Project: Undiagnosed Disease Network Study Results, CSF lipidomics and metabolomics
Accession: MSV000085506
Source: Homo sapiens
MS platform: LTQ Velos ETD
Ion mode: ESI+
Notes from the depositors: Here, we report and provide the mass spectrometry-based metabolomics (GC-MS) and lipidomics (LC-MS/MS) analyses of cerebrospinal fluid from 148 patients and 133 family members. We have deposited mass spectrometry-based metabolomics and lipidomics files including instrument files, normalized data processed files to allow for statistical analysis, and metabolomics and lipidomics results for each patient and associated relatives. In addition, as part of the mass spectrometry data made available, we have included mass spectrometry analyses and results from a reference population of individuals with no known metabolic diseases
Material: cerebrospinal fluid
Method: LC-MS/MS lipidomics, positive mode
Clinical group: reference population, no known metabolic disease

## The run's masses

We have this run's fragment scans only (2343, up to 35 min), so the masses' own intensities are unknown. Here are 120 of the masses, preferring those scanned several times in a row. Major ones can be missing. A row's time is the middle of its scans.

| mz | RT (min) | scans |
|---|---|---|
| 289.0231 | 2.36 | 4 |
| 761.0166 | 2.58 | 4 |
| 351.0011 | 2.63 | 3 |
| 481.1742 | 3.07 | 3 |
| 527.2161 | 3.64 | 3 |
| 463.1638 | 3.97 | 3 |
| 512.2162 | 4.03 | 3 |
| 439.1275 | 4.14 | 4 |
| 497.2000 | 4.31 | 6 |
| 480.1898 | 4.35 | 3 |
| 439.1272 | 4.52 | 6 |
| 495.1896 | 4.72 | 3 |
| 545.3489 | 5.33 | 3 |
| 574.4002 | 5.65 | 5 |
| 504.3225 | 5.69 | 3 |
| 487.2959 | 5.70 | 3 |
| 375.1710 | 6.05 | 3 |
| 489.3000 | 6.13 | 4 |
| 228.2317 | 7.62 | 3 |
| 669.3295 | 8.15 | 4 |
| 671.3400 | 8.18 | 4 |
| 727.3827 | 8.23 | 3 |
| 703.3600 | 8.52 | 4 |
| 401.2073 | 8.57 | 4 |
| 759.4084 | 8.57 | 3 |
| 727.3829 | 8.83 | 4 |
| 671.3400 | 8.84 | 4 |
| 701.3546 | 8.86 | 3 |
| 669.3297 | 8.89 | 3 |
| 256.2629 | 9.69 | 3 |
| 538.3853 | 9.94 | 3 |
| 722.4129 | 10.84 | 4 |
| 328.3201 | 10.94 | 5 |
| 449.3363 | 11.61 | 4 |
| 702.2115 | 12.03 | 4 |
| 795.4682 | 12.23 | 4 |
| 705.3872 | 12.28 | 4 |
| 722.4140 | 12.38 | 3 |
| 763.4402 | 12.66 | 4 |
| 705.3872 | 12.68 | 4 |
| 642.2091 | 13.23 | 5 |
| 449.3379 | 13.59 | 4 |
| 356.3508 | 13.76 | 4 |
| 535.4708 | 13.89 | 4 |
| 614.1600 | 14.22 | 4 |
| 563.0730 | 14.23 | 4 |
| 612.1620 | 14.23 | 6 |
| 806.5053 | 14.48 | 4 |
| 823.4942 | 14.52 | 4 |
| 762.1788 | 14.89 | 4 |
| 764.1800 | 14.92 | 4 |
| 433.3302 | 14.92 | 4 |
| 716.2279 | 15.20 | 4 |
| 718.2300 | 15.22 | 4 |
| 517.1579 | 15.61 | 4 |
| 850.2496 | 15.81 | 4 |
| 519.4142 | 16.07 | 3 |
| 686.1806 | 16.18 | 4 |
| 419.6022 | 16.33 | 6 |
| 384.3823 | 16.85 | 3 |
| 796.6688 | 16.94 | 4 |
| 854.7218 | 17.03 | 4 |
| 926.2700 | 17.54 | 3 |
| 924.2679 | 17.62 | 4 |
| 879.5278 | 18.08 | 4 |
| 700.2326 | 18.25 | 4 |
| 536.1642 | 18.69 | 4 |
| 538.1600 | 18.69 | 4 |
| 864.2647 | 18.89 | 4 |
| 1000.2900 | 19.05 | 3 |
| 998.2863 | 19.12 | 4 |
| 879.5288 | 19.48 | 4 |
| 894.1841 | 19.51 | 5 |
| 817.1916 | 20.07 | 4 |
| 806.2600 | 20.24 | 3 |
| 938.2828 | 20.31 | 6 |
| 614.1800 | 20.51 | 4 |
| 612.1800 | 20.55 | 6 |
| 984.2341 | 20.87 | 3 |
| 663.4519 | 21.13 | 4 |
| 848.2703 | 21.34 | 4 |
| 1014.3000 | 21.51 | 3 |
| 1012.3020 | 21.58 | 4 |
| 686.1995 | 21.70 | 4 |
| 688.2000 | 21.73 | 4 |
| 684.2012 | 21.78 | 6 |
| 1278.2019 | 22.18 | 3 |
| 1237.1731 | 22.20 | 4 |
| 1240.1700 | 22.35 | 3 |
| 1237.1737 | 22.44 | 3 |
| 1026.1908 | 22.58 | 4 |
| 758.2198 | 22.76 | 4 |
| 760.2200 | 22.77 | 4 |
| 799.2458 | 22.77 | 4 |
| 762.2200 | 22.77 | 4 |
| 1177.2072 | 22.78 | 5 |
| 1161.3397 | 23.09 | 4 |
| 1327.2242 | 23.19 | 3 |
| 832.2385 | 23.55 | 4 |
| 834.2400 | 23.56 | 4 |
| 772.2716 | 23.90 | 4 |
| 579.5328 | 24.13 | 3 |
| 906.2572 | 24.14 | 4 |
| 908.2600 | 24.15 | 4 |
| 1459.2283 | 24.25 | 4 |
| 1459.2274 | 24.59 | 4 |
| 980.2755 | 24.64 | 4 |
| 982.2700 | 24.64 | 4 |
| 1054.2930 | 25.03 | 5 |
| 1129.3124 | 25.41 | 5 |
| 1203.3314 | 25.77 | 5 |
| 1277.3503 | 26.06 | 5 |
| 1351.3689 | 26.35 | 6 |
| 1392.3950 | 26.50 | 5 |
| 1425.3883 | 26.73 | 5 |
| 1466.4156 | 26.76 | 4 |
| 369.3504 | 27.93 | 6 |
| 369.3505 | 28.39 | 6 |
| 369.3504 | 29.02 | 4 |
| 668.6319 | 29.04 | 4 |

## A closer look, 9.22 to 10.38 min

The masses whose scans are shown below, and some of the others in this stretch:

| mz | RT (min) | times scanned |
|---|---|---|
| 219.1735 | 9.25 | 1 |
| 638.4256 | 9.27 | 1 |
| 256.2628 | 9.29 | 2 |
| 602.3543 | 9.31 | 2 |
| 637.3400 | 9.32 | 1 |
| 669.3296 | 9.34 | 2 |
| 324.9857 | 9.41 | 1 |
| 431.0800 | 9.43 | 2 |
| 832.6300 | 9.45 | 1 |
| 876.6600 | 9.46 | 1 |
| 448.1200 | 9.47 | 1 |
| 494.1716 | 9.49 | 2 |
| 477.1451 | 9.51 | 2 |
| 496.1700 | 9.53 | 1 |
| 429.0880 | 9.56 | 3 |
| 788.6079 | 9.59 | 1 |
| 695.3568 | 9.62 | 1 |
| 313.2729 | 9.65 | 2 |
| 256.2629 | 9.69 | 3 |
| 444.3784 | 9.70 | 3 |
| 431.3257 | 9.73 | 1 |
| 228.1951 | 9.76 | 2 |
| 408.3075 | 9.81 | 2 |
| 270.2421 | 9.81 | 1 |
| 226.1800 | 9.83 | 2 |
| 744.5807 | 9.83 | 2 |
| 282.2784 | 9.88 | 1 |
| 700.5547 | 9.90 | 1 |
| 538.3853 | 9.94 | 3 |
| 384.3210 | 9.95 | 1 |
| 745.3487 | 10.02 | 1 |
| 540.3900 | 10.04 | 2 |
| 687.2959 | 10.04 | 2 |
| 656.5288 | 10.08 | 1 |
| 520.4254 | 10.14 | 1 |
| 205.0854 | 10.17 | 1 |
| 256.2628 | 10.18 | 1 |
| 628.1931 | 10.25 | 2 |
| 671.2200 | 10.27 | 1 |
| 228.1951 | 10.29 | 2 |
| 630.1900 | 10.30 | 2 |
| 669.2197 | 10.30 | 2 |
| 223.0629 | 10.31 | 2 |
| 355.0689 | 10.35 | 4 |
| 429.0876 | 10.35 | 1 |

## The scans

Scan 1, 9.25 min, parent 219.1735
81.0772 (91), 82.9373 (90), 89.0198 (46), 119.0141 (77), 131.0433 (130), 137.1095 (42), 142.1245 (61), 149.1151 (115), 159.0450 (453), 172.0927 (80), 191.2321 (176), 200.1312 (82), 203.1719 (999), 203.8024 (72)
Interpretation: Tentative composition C15H23O+. This scan alone may not settle the call. Some main peaks are unassigned, so the spectrum may be mixed.

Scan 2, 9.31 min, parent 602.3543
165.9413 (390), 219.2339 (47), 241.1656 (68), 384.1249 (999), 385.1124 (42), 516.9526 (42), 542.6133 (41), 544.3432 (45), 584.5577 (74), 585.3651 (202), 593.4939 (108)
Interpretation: Ion formula C34H49N3NaO5+; adduct and structure open. This scan alone may not settle the call.

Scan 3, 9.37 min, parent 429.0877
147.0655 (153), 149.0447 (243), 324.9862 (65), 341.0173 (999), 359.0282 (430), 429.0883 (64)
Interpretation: Likely siloxane background ion. Confidence 0.95.

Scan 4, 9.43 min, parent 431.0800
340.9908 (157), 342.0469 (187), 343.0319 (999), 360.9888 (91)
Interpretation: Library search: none. Candidate ion formulas, none certain: C16H16N4NaO9+ 0.10.

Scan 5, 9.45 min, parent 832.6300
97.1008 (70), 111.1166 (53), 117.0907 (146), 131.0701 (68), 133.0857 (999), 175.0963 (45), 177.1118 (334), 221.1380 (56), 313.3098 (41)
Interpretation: [M+NH4]+ of C42H86O14; a weak lead is CCCCCCCCCCCCCCCCOCCOCCOCCOCCOCCOCCOCCOCCOCCOCCOCCOCCOCCO or something close to it. Confidence 0.56.
Annotated peaks:
97.1008 C7H13+
111.1166 C8H15+
117.0907 C6H13O2+
131.0701 C6H11O3+
133.0857 C6H13O3+
175.0963 C8H15O4+
177.1118 C8H17O4+
221.1380 C10H21O5+
313.3098 C20H41O2+

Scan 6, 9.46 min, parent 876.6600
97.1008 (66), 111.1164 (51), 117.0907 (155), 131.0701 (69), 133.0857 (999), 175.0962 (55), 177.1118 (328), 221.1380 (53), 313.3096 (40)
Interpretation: C44H94NO15+; most likely C44H90O15 as [M+NH4]+. No structure assigned. Confidence 0.84.
Structure candidates for C44H90O15 [M+NH4]+, most likely first:
48% CCCCCCCCCCCCCCCCOCCOCCOCCOCCOCCOCCOCCOCCOCCOCCOCCOCCOCCOCCO
52% something else
Annotated peaks:
97.1008 C7H13+
111.1164 C8H15+
117.0907 C6H13O2+
131.0701 C6H11O3+
133.0857 C6H13O3+
175.0962 C8H15O4+
177.1118 C8H17O4+
221.1380 C10H21O5+
313.3096 C20H41O2+

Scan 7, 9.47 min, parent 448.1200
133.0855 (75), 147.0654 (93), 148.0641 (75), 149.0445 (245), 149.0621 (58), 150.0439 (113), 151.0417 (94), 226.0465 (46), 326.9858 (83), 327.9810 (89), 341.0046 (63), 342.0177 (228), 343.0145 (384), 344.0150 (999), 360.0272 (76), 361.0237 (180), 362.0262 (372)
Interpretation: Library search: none. No formula scored well. Small ions: 149.0445 C5H9O5+, 147.0654 C6H11O4+, 133.0855 C6H13O3+.

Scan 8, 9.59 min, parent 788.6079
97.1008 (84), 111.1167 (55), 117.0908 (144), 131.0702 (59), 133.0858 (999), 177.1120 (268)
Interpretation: [M+NH4]+ of C40H82O13; a weak lead is CCCCCCCCCCCCCCCCOCCOCCOCCOCCOCCOCCOCCOCCOCCOCCOCCOCCO or something close to it. Confidence 0.58.
Annotated peaks:
97.1008 C7H13+
111.1167 C8H15+
117.0908 C6H13O2+
131.0702 C6H11O3+
133.0858 C6H13O3+
177.1120 C8H17O4+

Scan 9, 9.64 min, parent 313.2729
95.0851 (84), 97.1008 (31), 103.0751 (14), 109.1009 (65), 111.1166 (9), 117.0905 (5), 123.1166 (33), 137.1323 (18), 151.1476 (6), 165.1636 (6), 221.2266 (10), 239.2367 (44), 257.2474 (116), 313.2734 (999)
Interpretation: Ion formula C19H37O3+; adduct and structure open. Confidence 1.00.
Annotated peaks:
95.0851 C7H11+
97.1008 C7H13+
103.0751 C5H11O2+
109.1009 C8H13+
111.1166 C8H15+
117.0905 C6H13O2+
123.1166 C9H15+
137.1323 C10H17+
151.1476 C11H19+
165.1636 C12H21+
221.2266 C16H29+ (C3H8O3 lost)
239.2367 C16H31O+ (C3H6O2 lost)
257.2474 C16H33O2+ (C3H4O lost)
313.2734 C19H37O3+ precursor

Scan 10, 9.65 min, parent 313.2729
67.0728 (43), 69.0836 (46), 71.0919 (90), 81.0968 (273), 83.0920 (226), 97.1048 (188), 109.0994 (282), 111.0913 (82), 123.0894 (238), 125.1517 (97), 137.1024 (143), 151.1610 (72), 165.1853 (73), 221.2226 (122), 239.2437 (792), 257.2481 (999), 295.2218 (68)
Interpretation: C19H37O3+; most likely C19H36O3 as [M+H]+. No structure assigned.

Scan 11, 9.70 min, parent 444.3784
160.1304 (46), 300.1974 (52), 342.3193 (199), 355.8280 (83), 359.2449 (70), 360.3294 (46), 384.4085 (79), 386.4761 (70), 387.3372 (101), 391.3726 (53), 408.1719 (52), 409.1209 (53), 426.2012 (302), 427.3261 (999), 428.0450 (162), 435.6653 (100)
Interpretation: Tentative composition C24H50N3O4+. This scan alone may not settle the call. Some main peaks are unassigned, so the spectrum may be mixed.

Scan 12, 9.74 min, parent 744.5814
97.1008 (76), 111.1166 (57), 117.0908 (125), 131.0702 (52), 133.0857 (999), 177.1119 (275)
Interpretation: [M+NH4]+ of C38H78O12; a weak lead is CCCCCCCCCCCCCCCCOCCOCCOCCOCCOCCOCCOCCOCCOCCOCCOCCO or something close to it. Confidence 0.62.
Annotated peaks:
97.1008 C7H13+
111.1166 C8H15+
117.0908 C6H13O2+
131.0702 C6H11O3+
133.0857 C6H13O3+
177.1119 C8H17O4+

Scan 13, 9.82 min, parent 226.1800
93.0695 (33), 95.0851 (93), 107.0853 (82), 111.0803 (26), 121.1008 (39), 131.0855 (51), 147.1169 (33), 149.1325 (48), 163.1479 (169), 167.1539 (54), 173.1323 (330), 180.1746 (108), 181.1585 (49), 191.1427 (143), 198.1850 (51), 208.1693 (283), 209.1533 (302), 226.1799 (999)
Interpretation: Ion formula C13H24NO2+; adduct and structure open. Confidence 1.00.
Annotated peaks:
93.0695 C7H9+
95.0851 C7H11+
107.0853 C8H11+
111.0803 C7H11O+
121.1008 C9H13+
131.0855 C10H11+
147.1169 C11H15+
149.1325 C11H17+ (C2H7NO2 lost)
163.1479 C12H19+ (CH5NO2 lost)
173.1323 C13H17+ (2 H2O + NH3 lost)
180.1746 C12H22N+ (CH2O2 lost)
181.1585 C12H21O+ (CH3NO lost)
191.1427 C13H19O+ (H2O + NH3 lost)
198.1850 C12H24NO+ (CO lost)
208.1693 C13H22NO+ (H2O lost)
209.1533 C13H21O2+ (NH3 lost)
226.1799 C13H24NO2+ precursor

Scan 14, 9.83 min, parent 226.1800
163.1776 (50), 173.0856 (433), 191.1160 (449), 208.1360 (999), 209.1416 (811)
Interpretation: Ion formula C13H24NO2+; adduct and structure open. This scan alone may not settle the call. Some main peaks are unassigned, so the spectrum may be mixed.

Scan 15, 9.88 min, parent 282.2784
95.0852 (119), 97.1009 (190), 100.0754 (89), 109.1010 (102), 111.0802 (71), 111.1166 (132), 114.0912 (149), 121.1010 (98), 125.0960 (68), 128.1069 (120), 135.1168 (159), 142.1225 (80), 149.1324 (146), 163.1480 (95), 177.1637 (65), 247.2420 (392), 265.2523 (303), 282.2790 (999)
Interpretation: A weak lead: FA 18:1 amide, C18H35NO, [M+H]+. Confidence 0.53.
Annotated peaks:
95.0852 C7H11+
97.1009 C7H13+
100.0754 C5H10NO+
109.1010 C8H13+
111.0802 C7H11O+
111.1166 C8H15+
114.0912 C6H12NO+
121.1010 C9H13+
125.0960 C8H13O+
128.1069 C7H14NO+
135.1168 C10H15+
142.1225 C8H16NO+
149.1324 C11H17+
247.2420 C18H31+ (H2O + NH3 lost)
265.2523 C18H33O+ (NH3 lost)
282.2790 C18H36NO+ precursor

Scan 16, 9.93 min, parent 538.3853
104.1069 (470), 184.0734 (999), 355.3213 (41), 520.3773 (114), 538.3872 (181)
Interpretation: LPC 19:0, C27H56NO7P, [M+H]+; lysophosphatidylcholine by its class-specific fragments. Branching and the place of the chain on the backbone are not determined.
Annotated peaks:
104.1069 C5H14NO+
184.0734 C5H15NO4P+
355.3213 C22H43O3+
538.3872 C27H57NO7P+ precursor

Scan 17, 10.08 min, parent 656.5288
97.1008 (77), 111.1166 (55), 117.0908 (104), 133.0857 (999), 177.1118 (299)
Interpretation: [M+NH4]+ of C34H70O10; a weak lead is CCCCCCCCCCCCCCCCOCCOCCOCCOCCOCCOCCOCCOCCOCCO or something close to it. Confidence 0.63.
Annotated peaks:
97.1008 C7H13+
111.1166 C8H15+
117.0908 C6H13O2+

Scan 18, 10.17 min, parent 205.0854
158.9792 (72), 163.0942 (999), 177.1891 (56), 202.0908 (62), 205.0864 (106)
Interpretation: Tentative composition C12H13O3+.

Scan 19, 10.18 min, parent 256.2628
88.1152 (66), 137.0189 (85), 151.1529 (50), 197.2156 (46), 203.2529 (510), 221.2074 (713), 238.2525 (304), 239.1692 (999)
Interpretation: Tentative composition C16H34NO+. Some main peaks are unassigned, so the spectrum may be mixed.

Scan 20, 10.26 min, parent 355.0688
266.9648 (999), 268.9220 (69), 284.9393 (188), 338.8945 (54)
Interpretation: Likely inorganic or metal-containing ion. Confidence 0.80.

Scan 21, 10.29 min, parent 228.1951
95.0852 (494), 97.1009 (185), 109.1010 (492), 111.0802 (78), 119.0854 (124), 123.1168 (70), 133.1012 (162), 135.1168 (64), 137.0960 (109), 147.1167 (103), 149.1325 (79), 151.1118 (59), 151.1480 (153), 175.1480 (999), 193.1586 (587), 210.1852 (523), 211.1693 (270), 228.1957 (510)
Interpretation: Ion formula C13H26NO2+; adduct and structure open. Confidence 1.00. Class: Fatty Acyls.
Annotated peaks:
95.0852 C7H11+
97.1009 C7H13+
109.1010 C8H13+
111.0802 C7H11O+
119.0854 C9H11+
123.1168 C9H15+
133.1012 C10H13+
135.1168 C10H15+
147.1167 C11H15+
149.1325 C11H17+
151.1118 C10H15O+
151.1480 C11H19+ (C2H7NO2 lost)
175.1480 C13H19+ (2 H2O + NH3 lost)
193.1586 C13H21O+ (H2O + NH3 lost)
210.1852 C13H24NO+ (H2O lost)
211.1693 C13H23O2+ (NH3 lost)
228.1957 C13H26NO2+ precursor

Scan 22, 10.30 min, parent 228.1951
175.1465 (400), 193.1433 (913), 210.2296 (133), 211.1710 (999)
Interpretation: Tentative composition C13H26NO2+.

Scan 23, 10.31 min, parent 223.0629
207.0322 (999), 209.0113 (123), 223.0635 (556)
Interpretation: Tentative composition C11H12ClN2O+. This scan alone may not settle the call. Confidence 0.69.
Annotated peaks:
207.0322 C10H8ClN2O+ (CH4 lost)
223.0635 C11H12ClN2O+ precursor

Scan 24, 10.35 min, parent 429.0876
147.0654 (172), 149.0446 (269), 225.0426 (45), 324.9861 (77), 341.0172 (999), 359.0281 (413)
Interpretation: Likely siloxane background ion. Confidence 0.95.

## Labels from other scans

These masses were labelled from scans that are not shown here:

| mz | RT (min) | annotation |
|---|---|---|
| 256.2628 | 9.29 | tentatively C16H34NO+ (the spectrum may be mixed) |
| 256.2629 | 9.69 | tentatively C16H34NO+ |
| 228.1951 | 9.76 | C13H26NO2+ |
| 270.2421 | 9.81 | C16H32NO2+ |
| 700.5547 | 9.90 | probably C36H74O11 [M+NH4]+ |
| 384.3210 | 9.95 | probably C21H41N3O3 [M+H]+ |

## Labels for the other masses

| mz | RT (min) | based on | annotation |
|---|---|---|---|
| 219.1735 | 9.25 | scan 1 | tentatively C15H23O+ (the spectrum may be mixed) |
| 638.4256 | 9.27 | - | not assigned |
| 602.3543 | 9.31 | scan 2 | probably C34H49N3NaO5+ |
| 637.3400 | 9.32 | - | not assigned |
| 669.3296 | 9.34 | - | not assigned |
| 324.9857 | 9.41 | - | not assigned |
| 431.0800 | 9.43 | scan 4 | not assigned |
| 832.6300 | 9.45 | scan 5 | tentatively CCCCCCCCCCCCCCCCOCCOCCOCCOCCOCCOCCOCCOCCOCCOCCOCCOCCOCCO or an isomer, C42H86O14 [M+NH4]+, usually a lab contaminant |
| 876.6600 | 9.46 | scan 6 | probably C44H90O15 [M+NH4]+ |
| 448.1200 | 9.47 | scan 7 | not assigned |
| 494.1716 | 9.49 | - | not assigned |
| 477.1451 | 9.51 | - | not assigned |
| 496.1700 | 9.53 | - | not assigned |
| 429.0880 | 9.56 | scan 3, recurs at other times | probably a siloxane background ion (perhaps background, or a peak's tail) |
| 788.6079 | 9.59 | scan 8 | tentatively CCCCCCCCCCCCCCCCOCCOCCOCCOCCOCCOCCOCCOCCOCCOCCOCCOCCO or an isomer, C40H82O13 [M+NH4]+, usually a lab contaminant |
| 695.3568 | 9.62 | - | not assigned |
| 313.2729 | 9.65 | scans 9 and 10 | probably C19H36O3 [M+H]+ |
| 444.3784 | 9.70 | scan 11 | tentatively C24H50N3O4+ (the spectrum may be mixed) |
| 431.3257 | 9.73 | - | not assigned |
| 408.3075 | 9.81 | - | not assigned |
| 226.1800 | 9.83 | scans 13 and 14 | C13H24NO2+ |
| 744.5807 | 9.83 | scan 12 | tentatively CCCCCCCCCCCCCCCCOCCOCCOCCOCCOCCOCCOCCOCCOCCOCCOCCO or an isomer, C38H78O12 [M+NH4]+, usually a lab contaminant |
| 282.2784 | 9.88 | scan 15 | tentatively FA 18:1 amide, C18H35NO [M+H]+, usually a lab contaminant |
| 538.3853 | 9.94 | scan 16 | LPC 19:0, C27H56NO7P [M+H]+ |
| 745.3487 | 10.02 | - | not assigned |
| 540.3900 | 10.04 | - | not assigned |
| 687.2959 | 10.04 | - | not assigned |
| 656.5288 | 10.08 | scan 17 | tentatively CCCCCCCCCCCCCCCCOCCOCCOCCOCCOCCOCCOCCOCCOCCO or an isomer, C34H70O10 [M+NH4]+, usually a lab contaminant |
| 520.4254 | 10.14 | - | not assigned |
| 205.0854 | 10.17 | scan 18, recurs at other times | tentatively C12H13O3+ (perhaps background, or a peak's tail) |
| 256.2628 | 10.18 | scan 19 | tentatively C16H34NO+ (the spectrum may be mixed) |
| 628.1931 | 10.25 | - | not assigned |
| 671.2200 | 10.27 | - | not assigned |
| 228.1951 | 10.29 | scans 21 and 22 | C13H26NO2+ |
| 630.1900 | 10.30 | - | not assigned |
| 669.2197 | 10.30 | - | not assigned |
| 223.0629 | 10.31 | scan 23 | tentatively C11H12ClN2O+ |
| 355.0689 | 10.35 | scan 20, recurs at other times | probably an inorganic or metal-containing ion (perhaps background, or a peak's tail) |
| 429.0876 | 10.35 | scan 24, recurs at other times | probably a siloxane background ion (perhaps background, or a peak's tail) |